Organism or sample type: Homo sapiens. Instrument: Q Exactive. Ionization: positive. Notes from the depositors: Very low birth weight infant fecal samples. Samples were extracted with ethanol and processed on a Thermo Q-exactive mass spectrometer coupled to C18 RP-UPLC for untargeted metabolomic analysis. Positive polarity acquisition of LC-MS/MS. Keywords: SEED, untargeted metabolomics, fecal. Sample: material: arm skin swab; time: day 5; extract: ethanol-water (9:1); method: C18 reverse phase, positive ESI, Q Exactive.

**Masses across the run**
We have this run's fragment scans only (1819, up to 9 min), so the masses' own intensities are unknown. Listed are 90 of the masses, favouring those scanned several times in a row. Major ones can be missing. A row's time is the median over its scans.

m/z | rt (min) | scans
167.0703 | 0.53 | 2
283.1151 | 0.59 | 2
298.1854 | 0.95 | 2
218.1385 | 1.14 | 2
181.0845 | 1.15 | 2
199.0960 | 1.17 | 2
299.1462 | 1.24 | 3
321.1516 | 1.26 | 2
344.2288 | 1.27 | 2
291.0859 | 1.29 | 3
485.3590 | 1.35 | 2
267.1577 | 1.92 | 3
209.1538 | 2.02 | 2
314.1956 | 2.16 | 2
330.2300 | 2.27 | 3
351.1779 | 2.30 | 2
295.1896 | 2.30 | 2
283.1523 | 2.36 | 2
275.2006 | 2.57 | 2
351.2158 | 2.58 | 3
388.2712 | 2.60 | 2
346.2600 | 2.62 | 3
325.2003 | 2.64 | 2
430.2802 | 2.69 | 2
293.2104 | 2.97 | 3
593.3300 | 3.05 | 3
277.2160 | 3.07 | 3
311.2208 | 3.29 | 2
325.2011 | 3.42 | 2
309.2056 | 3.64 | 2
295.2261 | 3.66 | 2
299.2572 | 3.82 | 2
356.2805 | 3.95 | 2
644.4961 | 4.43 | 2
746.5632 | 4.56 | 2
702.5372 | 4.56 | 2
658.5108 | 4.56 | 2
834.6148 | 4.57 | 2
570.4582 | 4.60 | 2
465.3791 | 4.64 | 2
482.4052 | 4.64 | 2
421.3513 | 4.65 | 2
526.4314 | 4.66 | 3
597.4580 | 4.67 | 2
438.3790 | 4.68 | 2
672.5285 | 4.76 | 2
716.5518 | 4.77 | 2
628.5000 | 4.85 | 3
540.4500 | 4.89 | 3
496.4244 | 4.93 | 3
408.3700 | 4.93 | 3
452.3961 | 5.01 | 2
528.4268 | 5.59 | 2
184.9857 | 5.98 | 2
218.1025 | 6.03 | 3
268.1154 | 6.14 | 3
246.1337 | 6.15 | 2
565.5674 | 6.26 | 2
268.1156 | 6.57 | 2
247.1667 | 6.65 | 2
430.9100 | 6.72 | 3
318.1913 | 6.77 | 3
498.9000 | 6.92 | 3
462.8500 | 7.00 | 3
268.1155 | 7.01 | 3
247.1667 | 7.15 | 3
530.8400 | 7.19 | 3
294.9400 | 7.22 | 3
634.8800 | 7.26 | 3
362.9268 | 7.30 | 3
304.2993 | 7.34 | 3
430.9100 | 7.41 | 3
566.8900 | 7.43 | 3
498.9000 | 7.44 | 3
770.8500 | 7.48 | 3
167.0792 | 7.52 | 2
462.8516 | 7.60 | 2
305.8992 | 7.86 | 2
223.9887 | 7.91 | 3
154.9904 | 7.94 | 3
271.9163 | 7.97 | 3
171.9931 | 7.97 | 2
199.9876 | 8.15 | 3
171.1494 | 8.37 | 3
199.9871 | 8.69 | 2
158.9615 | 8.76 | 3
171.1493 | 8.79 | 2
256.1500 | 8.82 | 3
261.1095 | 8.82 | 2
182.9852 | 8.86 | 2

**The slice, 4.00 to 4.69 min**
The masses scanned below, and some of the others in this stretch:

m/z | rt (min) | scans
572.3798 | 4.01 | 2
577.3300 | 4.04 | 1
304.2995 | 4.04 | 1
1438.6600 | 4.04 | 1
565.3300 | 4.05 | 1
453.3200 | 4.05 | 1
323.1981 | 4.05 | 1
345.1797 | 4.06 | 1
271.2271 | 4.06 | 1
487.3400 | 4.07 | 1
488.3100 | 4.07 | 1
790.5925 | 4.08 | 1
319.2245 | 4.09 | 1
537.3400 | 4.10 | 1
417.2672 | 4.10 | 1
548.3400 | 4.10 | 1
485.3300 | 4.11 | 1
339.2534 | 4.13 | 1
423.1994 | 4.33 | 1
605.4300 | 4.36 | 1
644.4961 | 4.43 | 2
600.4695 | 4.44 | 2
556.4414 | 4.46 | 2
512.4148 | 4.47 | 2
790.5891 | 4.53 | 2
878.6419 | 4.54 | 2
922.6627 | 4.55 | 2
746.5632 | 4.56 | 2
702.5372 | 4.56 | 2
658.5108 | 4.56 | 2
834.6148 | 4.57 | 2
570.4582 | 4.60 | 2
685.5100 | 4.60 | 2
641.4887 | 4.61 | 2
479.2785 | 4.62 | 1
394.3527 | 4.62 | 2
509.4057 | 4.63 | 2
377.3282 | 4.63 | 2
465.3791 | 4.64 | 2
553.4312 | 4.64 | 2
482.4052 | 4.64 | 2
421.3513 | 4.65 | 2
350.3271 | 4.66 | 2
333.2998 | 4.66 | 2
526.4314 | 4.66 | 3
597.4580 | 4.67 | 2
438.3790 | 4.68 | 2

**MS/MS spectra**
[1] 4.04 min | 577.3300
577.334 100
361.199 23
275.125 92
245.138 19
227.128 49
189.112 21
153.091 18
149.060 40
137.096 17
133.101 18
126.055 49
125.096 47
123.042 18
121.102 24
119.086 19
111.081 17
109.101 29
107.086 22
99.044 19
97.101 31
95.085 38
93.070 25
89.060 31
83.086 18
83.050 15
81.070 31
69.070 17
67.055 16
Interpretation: By mass alone: 137.096 C9H13O+, 133.101 C10H13+, 119.086 C9H11+, 109.101 C8H13+, 107.086 C8H11+, 97.101 C7H13+, 95.085 C7H11+, 93.070 C7H9+, 89.060 C4H9O2+, 83.086 C6H11+, 83.050 C5H7O+, 81.070 C6H9+, 69.070 C5H9+, 67.055 C5H7+. Commonly read as 89.060 (polyethylene glycol unit), though other structures fit.

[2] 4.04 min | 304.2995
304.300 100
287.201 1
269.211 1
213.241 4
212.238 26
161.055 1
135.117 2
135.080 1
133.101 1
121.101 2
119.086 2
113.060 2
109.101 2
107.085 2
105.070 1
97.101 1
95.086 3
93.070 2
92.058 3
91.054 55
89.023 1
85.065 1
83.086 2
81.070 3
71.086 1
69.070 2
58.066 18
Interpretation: [M]+ of C21H38N; a weak lead is Benzododecinium, CCCCCCCCCCCC[N+](C)(C)Cc1ccccc1 or something close to it. Confidence 0.52.
Peaks: m/z 304.300 C21H38N+ (precursor); m/z 212.238 C14H30N+; m/z 109.101 C8H13+; m/z 95.086 C7H11+; m/z 91.054 C7H7+; m/z 81.070 C6H9+; m/z 58.066 C3H8N+

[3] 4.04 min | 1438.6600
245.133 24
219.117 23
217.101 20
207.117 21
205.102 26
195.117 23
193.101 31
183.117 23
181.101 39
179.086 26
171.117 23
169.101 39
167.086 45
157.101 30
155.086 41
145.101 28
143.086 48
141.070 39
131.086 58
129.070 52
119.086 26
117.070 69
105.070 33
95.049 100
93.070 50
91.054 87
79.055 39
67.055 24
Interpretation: By mass alone: 171.117 C13H15+, 169.101 C13H13+, 157.101 C12H13+, 155.086 C12H11+, 145.101 C11H13+, 143.086 C11H11+, 141.070 C11H9+, 131.086 C10H11+, 129.070 C10H9+, 119.086 C9H11+, 117.070 C9H9+, 105.070 C8H9+, 93.070 C7H9+, 91.054 C7H7+, 79.055 C6H7+, 67.055 C5H7+. Commonly read as 91.054 (benzyl or tropylium), though other structures fit.

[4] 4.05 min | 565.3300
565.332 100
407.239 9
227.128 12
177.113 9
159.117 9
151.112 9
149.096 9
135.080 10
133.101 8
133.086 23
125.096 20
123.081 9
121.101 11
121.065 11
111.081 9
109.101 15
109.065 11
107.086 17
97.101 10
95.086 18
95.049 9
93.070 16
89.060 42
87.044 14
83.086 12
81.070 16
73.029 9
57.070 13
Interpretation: By mass alone: 159.117 C12H15+, 133.101 C10H13+, 121.065 C8H9O+, 111.081 C7H11O+, 109.101 C8H13+, 107.086 C8H11+, 97.101 C7H13+, 95.086 C7H11+, 95.049 C6H7O+, 93.070 C7H9+, 89.060 C4H9O2+, 87.044 C4H7O2+, 83.086 C6H11+, 81.070 C6H9+, 73.029 C3H5O2+, 57.070 C4H9+. Commonly read as 89.060 (polyethylene glycol unit), though other structures fit. Candidate ion formulas, none certain: C31H50O7P+ 0.38.

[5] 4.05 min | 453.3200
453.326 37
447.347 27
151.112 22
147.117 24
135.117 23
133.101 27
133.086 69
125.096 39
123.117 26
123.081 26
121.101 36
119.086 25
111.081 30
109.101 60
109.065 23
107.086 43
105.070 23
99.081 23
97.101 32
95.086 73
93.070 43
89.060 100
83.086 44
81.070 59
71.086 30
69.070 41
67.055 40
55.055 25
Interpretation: Candidate ion formulas, none certain: C26H45O6+ 0.71. Under C26H45O6+: peaks explained: 151.112 C10H15O+, 147.117 C11H15+, 135.117 C10H15+, 133.101 C10H13+, 125.096 C8H13O+, 123.117 C9H15+, 123.081 C8H11O+, 119.086 C9H11+, 111.081 C7H11O+, 109.101 C8H13+, 109.065 C7H9O+, 107.086 C8H11+, 105.070 C8H9+, 99.081 C6H11O+, 97.101 C7H13+, 95.086 C7H11+, 93.070 C7H9+, 83.086 C6H11+, 81.070 C6H9+, 71.086 C5H11+, 69.070 C5H9+, 67.055 C5H7+, 55.055 C4H7+. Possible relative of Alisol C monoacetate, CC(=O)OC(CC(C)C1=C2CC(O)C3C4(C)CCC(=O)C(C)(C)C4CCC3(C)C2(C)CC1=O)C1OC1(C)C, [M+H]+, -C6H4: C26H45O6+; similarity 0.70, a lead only.

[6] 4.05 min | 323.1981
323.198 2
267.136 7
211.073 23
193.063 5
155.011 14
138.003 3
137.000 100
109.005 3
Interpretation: [M+H]+ of C15H31O5P, probably butyl 3-dibutoxyphosphorylpropanoate, CCCCOC(=O)CCP(=O)(OCCCC)OCCCC. Confidence 0.73.
Peaks: m/z 323.198 C15H32O5P+ (precursor); m/z 267.136 C11H24O5P+; m/z 211.073 C7H16O5P+; m/z 193.063 C7H14O4P+; m/z 155.011 C3H8O5P+; m/z 137.000 C3H6O4P+
Possible structures for C15H31O5P [M+H]+ (probability): 0.73 butyl 3-dibutoxyphosphorylpropanoate, CCCCOC(=O)CCP(=O)(OCCCC)OCCCC; 0.27 other

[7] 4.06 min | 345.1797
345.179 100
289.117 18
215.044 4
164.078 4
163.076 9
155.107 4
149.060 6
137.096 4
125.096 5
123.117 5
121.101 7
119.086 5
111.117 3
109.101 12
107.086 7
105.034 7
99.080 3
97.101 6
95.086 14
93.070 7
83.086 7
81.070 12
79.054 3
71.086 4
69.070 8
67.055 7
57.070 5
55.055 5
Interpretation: Elutes with scan 6, and the two masses fit one molecule, C15H31O5P, as [M+H]+ there and [M+Na]+ here. Without that clue: Losses from the precursor: C4H8 to 289.117. By mass alone: 125.096 C8H13O+, 123.117 C9H15+, 119.086 C9H11+, 111.117 C8H15+, 109.101 C8H13+, 107.086 C8H11+, 97.101 C7H13+, 95.086 C7H11+, 93.070 C7H9+, 83.086 C6H11+, 81.070 C6H9+, 79.054 C6H7+, 71.086 C5H11+, 69.070 C5H9+, 67.055 C5H7+, 57.070 C4H9+, 55.055 C4H7+. Candidate ion formulas, none certain: C19H25N2O4+ 0.19.

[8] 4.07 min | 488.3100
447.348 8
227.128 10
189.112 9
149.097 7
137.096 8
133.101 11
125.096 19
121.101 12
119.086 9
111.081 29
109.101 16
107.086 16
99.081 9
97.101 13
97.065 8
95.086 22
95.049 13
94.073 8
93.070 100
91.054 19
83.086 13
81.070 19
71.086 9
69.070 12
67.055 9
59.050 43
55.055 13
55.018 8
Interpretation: By mass alone: 149.097 C10H13O+, 133.101 C10H13+, 119.086 C9H11+, 109.101 C8H13+, 107.086 C8H11+, 97.101 C7H13+, 95.086 C7H11+, 95.049 C6H7O+, 93.070 C7H9+, 91.054 C7H7+, 83.086 C6H11+, 81.070 C6H9+, 71.086 C5H11+, 69.070 C5H9+, 67.055 C5H7+, 59.050 C3H7O+, 55.055 C4H7+, 55.018 C3H3O+. Commonly read as 91.054 (benzyl or tropylium), though other structures fit.

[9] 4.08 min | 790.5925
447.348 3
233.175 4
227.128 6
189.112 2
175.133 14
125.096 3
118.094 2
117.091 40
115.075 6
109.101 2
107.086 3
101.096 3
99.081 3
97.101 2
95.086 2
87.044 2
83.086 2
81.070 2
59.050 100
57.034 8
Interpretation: [M+NH4]+ of C39H80O14, probably CC(O)COC(C)COC(C)COC(C)COC(C)COC(C)COC(C)COC(C)COC(C)COC(C)COC(C)COC(C)COC(C)CO. Confidence 0.77. Likely class: Organooxygen compounds.
Peaks: m/z 227.128 C12H19O4+; m/z 175.133 C9H19O3+; m/z 117.091 C6H13O2+; m/z 115.075 C6H11O2+; m/z 59.050 C3H7O+; m/z 57.034 C3H5O+
Possible structures for C39H80O14 [M+NH4]+ (probability): 0.77 CC(O)COC(C)COC(C)COC(C)COC(C)COC(C)COC(C)COC(C)COC(C)COC(C)COC(C)COC(C)COC(C)CO; 0.23 other

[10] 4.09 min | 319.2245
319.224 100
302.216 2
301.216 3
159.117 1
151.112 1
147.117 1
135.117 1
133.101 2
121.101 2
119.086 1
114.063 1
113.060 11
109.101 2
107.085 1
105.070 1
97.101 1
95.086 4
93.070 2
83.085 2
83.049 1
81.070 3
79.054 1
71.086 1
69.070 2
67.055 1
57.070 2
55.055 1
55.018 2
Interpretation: By mass alone: 151.112 C10H15O+, 135.117 C10H15+, 133.101 C10H13+, 119.086 C9H11+, 109.101 C8H13+, 107.085 C8H11+, 105.070 C8H9+, 97.101 C7H13+, 95.086 C7H11+, 93.070 C7H9+, 83.085 C6H11+, 81.070 C6H9+, 79.054 C6H7+, 71.086 C5H11+, 69.070 C5H9+, 67.055 C5H7+, 57.070 C4H9+, 55.055 C4H7+, 55.018 C3H3O+. Candidate ion formulas, none certain: C18H32NaO3+ 0.23; C15H31N2O5+ 0.15. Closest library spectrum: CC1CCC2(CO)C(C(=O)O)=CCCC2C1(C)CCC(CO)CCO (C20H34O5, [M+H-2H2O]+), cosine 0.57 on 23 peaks; too weak to name it.

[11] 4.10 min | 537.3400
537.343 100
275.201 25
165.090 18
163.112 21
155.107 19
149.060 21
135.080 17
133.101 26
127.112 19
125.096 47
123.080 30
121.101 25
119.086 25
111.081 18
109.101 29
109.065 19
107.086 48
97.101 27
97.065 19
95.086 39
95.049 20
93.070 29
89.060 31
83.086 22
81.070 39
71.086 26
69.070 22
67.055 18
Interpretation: Ion formula probably C30H49O8+. A better scan would help confirm this. Confidence 0.86.
Peaks: m/z 537.343 C30H49O8+ (precursor); m/z 275.201 C18H27O2+; m/z 165.090 C10H13O2+; m/z 163.112 C11H15O+; m/z 155.107 C9H15O2+; m/z 149.060 C9H9O2+; m/z 135.080 C9H11O+; m/z 133.101 C10H13+; m/z 127.112 C8H15O+; m/z 125.096 C8H13O+; m/z 123.080 C8H11O+; m/z 119.086 C9H11+; m/z 111.081 C7H11O+; m/z 109.101 C8H13+; m/z 109.065 C7H9O+; m/z 107.086 C8H11+; m/z 97.101 C7H13+; m/z 97.065 C6H9O+; m/z 95.086 C7H11+; m/z 95.049 C6H7O+; m/z 93.070 C7H9+; m/z 83.086 C6H11+; m/z 81.070 C6H9+; m/z 71.086 C5H11+; m/z 69.070 C5H9+; m/z 67.055 C5H7+

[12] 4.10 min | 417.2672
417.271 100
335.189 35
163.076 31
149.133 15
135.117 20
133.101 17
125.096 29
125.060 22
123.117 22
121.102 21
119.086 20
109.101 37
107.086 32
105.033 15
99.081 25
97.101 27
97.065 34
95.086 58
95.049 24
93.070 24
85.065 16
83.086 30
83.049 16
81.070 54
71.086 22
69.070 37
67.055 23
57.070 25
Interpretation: By mass alone: 149.133 C11H17+, 135.117 C10H15+, 133.101 C10H13+, 125.096 C8H13O+, 125.060 C7H9O2+, 123.117 C9H15+, 119.086 C9H11+, 109.101 C8H13+, 107.086 C8H11+, 97.101 C7H13+, 95.086 C7H11+, 93.070 C7H9+, 83.086 C6H11+, 81.070 C6H9+, 71.086 C5H11+, 69.070 C5H9+, 67.055 C5H7+, 57.070 C4H9+. Candidate ion formulas, none certain: C22H41O5S+ 0.29.

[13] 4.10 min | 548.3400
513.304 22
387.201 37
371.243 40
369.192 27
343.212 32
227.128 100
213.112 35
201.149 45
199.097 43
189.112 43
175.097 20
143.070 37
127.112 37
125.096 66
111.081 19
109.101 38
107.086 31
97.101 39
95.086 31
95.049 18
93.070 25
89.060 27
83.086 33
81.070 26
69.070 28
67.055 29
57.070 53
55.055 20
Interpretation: Ion formula probably C27H50NO10+.
Peaks: m/z 513.304 C27H45O9+; m/z 387.201 C19H31O8+; m/z 371.243 C20H35O6+; m/z 343.212 C18H31O6+; m/z 227.128 C12H19O4+; m/z 213.112 C11H17O4+; m/z 201.149 C11H21O3+; m/z 199.097 C10H15O4+; m/z 189.112 C9H17O4+; m/z 175.097 C8H15O4+; m/z 143.070 C7H11O3+; m/z 127.112 C8H15O+; m/z 125.096 C8H13O+; m/z 111.081 C7H11O+; m/z 109.101 C8H13+; m/z 107.086 C8H11+; m/z 97.101 C7H13+; m/z 95.086 C7H11+; m/z 95.049 C6H7O+; m/z 93.070 C7H9+; m/z 89.060 C4H9O2+; m/z 83.086 C6H11+; m/z 81.070 C6H9+; m/z 69.070 C5H9+; m/z 67.055 C5H7+; m/z 57.070 C4H9+; m/z 55.055 C4H7+

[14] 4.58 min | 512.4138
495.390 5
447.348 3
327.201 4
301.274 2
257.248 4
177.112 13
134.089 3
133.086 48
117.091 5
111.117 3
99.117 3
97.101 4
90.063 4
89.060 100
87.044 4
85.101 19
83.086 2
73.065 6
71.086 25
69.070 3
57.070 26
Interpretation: [M+NH4]+ of C26H54O8; a weak lead is Dodecylheptaglycol, CCCCCCCCCCCCOCCOCCOCCOCCOCCOCCOCCO or something close to it. Confidence 0.54.
Peaks: m/z 495.390 C26H55O8+; m/z 327.201 C14H31O8+; m/z 257.248 C16H33O2+; m/z 177.112 C8H17O4+; m/z 133.086 C6H13O3+; m/z 117.091 C6H13O2+; m/z 97.101 C7H13+; m/z 89.060 C4H9O2+; m/z 85.101 C6H13+; m/z 73.065 C4H9O+; m/z 71.086 C5H11+; m/z 57.070 C4H9+

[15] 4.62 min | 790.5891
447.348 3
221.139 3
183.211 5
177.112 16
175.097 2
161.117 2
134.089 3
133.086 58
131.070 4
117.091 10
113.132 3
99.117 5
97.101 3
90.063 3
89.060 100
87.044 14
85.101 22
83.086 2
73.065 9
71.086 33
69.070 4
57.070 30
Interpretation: C39H84NO14+; most likely C39H80O14 as [M+NH4]+. No structure assigned. Confidence 0.90.
Peaks: m/z 183.211 C13H27+; m/z 177.112 C8H17O4+; m/z 133.086 C6H13O3+; m/z 131.070 C6H11O3+; m/z 117.091 C6H13O2+; m/z 99.117 C7H15+; m/z 89.060 C4H9O2+; m/z 87.044 C4H7O2+; m/z 85.101 C6H13+; m/z 73.065 C4H9O+; m/z 71.086 C5H11+; m/z 57.070 C4H9+
Possible structures for C39H80O14 [M+NH4]+ (probability): 0.26 CCCCCCCCCCCCCOCCOCCOCCOCCOCCOCCOCCOCCOCCOCCOCCOCCOCCO; 0.05 CC(C)CCCCCCCCCCOCCOCCOCCOCCOCCOCCOCCOCCOCCOCCOCCOCCOCCO; 0.69 other

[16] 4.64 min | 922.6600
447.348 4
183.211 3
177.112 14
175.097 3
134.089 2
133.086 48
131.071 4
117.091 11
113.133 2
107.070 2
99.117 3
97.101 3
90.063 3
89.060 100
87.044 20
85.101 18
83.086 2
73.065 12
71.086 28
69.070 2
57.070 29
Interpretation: C45H96NO17+; most likely C45H92O17 as [M+NH4]+. No structure assigned. Confidence 0.84. Likely class: Organooxygen compounds.
Peaks: m/z 447.348 C28H47O4+; m/z 177.112 C8H17O4+; m/z 133.086 C6H13O3+; m/z 131.071 C6H11O3+; m/z 117.091 C6H13O2+; m/z 89.060 C4H9O2+; m/z 87.044 C4H7O2+; m/z 85.101 C6H13+; m/z 73.065 C4H9O+; m/z 71.086 C5H11+; m/z 57.070 C4H9+
Possible structures for C45H92O17 [M+NH4]+ (probability): 0.41 CCCCCCCCCCCCCOCCOCCOCCOCCOCCOCCOCCOCCOCCOCCOCCOCCOCCOCCOCCOCCO; 0.03 CC(C)CCCCCCCCCCOCCOCCOCCOCCOCCOCCOCCOCCOCCOCCOCCOCCOCCOCCOCCOCCO; 0.56 other

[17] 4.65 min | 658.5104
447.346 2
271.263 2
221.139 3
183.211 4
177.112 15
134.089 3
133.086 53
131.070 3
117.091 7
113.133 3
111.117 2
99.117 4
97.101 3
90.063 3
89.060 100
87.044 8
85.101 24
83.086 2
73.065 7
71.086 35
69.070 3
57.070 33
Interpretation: [M+NH4]+ of C33H68O11; a weak lead is C13-Alcohol-10-ethoxylate, CCCCCCCCCCCCCOCCOCCOCCOCCOCCOCCOCCOCCOCCOCCO or something close to it. Confidence 0.53. Likely class: Organooxygen compounds.
Peaks: m/z 177.112 C8H17O4+; m/z 133.086 C6H13O3+; m/z 117.091 C6H13O2+; m/z 99.117 C7H15+; m/z 89.060 C4H9O2+; m/z 87.044 C4H7O2+; m/z 85.101 C6H13+; m/z 73.065 C4H9O+; m/z 71.086 C5H11+; m/z 57.070 C4H9+
Possible structures for C33H68O11 [M+NH4]+ (probability): 0.38 C13-Alcohol-10-ethoxylate, CCCCCCCCCCCCCOCCOCCOCCOCCOCCOCCOCCOCCOCCOCCO; 0.04 CC(C)CCCCCCCCCCOCCOCCOCCOCCOCCOCCOCCOCCOCCOCCO; 0.58 other

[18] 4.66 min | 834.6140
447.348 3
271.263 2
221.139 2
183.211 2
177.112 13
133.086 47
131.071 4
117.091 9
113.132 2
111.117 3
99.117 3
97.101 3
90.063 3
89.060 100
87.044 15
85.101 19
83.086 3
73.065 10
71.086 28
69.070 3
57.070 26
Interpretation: C41H88NO15+; most likely C41H84O15 as [M+NH4]+. No structure assigned. Confidence 0.83.
Peaks: m/z 177.112 C8H17O4+; m/z 133.086 C6H13O3+; m/z 117.091 C6H13O2+; m/z 89.060 C4H9O2+; m/z 87.044 C4H7O2+; m/z 85.101 C6H13+; m/z 73.065 C4H9O+; m/z 71.086 C5H11+; m/z 57.070 C4H9+
Possible structures for C41H84O15 [M+NH4]+ (probability): 0.28 CCCCCCCCCCCCCOCCOCCOCCOCCOCCOCCOCCOCCOCCOCCOCCOCCOCCOCCO; 0.06 CC(C)CCCCCCCCCCOCCOCCOCCOCCOCCOCCOCCOCCOCCOCCOCCOCCOCCOCCO; 0.66 other

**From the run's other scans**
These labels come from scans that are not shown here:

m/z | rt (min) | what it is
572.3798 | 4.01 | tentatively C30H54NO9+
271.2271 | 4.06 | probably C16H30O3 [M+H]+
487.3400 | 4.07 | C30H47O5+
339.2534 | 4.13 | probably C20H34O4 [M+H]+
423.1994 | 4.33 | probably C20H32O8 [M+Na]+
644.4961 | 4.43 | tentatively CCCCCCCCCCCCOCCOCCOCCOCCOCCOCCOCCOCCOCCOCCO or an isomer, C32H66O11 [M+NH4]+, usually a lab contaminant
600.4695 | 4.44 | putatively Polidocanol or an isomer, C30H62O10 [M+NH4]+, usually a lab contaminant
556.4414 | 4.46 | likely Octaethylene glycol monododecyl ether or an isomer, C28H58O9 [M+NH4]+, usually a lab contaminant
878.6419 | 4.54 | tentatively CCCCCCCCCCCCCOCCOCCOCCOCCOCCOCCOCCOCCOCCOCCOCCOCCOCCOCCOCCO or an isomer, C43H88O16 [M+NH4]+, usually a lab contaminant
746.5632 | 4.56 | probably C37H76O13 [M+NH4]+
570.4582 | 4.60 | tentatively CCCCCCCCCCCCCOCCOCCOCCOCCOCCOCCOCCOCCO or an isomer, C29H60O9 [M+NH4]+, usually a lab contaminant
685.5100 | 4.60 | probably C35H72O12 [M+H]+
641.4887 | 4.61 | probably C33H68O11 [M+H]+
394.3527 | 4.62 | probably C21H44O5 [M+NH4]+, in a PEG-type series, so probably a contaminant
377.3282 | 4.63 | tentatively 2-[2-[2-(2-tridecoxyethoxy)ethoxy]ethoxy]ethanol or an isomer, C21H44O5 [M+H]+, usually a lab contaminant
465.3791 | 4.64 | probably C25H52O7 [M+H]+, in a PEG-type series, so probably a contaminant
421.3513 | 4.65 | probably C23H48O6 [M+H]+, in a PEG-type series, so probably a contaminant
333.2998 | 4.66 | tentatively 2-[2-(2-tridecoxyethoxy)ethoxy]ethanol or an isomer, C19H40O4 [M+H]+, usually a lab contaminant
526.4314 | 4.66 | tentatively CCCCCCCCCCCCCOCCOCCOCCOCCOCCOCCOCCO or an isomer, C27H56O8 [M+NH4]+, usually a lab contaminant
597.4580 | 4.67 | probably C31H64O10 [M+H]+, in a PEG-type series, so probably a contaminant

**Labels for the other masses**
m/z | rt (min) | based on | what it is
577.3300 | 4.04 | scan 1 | no label
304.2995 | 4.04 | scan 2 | tentatively Benzododecinium or an isomer, C21H38N [M]+, usually a lab contaminant
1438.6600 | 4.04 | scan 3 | no label
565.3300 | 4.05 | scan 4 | no label
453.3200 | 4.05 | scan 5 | no label
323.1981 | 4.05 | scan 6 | likely butyl 3-dibutoxyphosphorylpropanoate, C15H31O5P [M+H]+, usually a lab contaminant
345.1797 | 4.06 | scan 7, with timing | probably [M+Na]+ of the molecule that gives 323.1981 (likely butyl 3-dibutoxyphosphorylpropanoate), usually a lab contaminant
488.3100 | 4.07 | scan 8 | no label
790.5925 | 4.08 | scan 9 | likely CC(O)COC(C)COC(C)COC(C)COC(C)COC(C)COC(C)COC(C)COC(C)COC(C)COC(C)COC(C)COC(C)CO, C39H80O14 [M+NH4]+, usually a lab contaminant
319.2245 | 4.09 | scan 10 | no label
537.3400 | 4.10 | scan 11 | tentatively C30H49O8+
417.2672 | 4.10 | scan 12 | no label
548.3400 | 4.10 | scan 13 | tentatively C27H50NO10+
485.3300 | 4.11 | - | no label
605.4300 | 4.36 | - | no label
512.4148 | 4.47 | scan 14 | tentatively Dodecylheptaglycol or an isomer, C26H54O8 [M+NH4]+, usually a lab contaminant
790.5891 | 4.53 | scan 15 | probably C39H80O14 [M+NH4]+
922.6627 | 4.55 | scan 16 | probably C45H92O17 [M+NH4]+
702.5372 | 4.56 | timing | probably [M+NH4]+ of the molecule that gives 685.5100 (C35H72O12)
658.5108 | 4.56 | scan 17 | tentatively C13-Alcohol-10-ethoxylate or an isomer, C33H68O11 [M+NH4]+, usually a lab contaminant
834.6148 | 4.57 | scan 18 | probably C41H84O15 [M+NH4]+
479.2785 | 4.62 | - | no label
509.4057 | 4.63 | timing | probably [M+H]+ of the molecule that gives 526.4314 (tentatively CCCCCCCCCCCCCOCCOCCOCCOCCOCCOCCOCCO or an isomer), usually a lab contaminant
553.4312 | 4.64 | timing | probably [M+H]+ of the molecule that gives 570.4582 (tentatively CCCCCCCCCCCCCOCCOCCOCCOCCOCCOCCOCCOCCO or an isomer), usually a lab contaminant
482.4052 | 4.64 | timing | probably [M+NH4]+ of the molecule that gives 465.3791 (C25H52O7), in a PEG-type series, so probably a contaminant
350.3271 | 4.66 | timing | probably [M+NH4]+ of the molecule that gives 333.2998 (tentatively 2-[2-(2-tridecoxyethoxy)ethoxy]ethanol or an isomer), usually a lab contaminant
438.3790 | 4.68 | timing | probably [M+NH4]+ of the molecule that gives 421.3513 (C23H48O6), in a PEG-type series, so probably a contaminant

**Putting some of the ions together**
- At 4.05 min, 2 masses probably come from one molecule, likely butyl 3-dibutoxyphosphorylpropanoate (C15H31O5P), usually a lab contaminant: 323.1981 [M+H]+ and 345.1797 [M+Na]+.
- At 4.60 min, 2 masses probably come from one molecule, tentatively CCCCCCCCCCCCCOCCOCCOCCOCCOCCOCCOCCOCCO or an isomer (C29H60O9), usually a lab contaminant: 570.4582 [M+NH4]+ and 553.4312 [M+H]+.
- At 4.60 min, 2 masses probably come from one molecule, C35H72O12: 685.5100 [M+H]+ and 702.5372 [M+NH4]+.
- At 4.64 min, 2 masses probably come from one molecule, C25H52O7, in a PEG-type series, so probably a contaminant: 465.3791 [M+H]+ and 482.4052 [M+NH4]+.
- At 4.65 min, 2 masses probably come from one molecule, C23H48O6, in a PEG-type series, so probably a contaminant: 421.3513 [M+H]+ and 438.3790 [M+NH4]+.
- At 4.66 min, 2 masses probably come from one molecule, tentatively 2-[2-(2-tridecoxyethoxy)ethoxy]ethanol or an isomer (C19H40O4), usually a lab contaminant: 333.2998 [M+H]+ and 350.3271 [M+NH4]+.
- At 4.66 min, 2 masses probably come from one molecule, tentatively CCCCCCCCCCCCCOCCOCCOCCOCCOCCOCCOCCO or an isomer (C27H56O8), usually a lab contaminant: 526.4314 [M+NH4]+ and 509.4057 [M+H]+.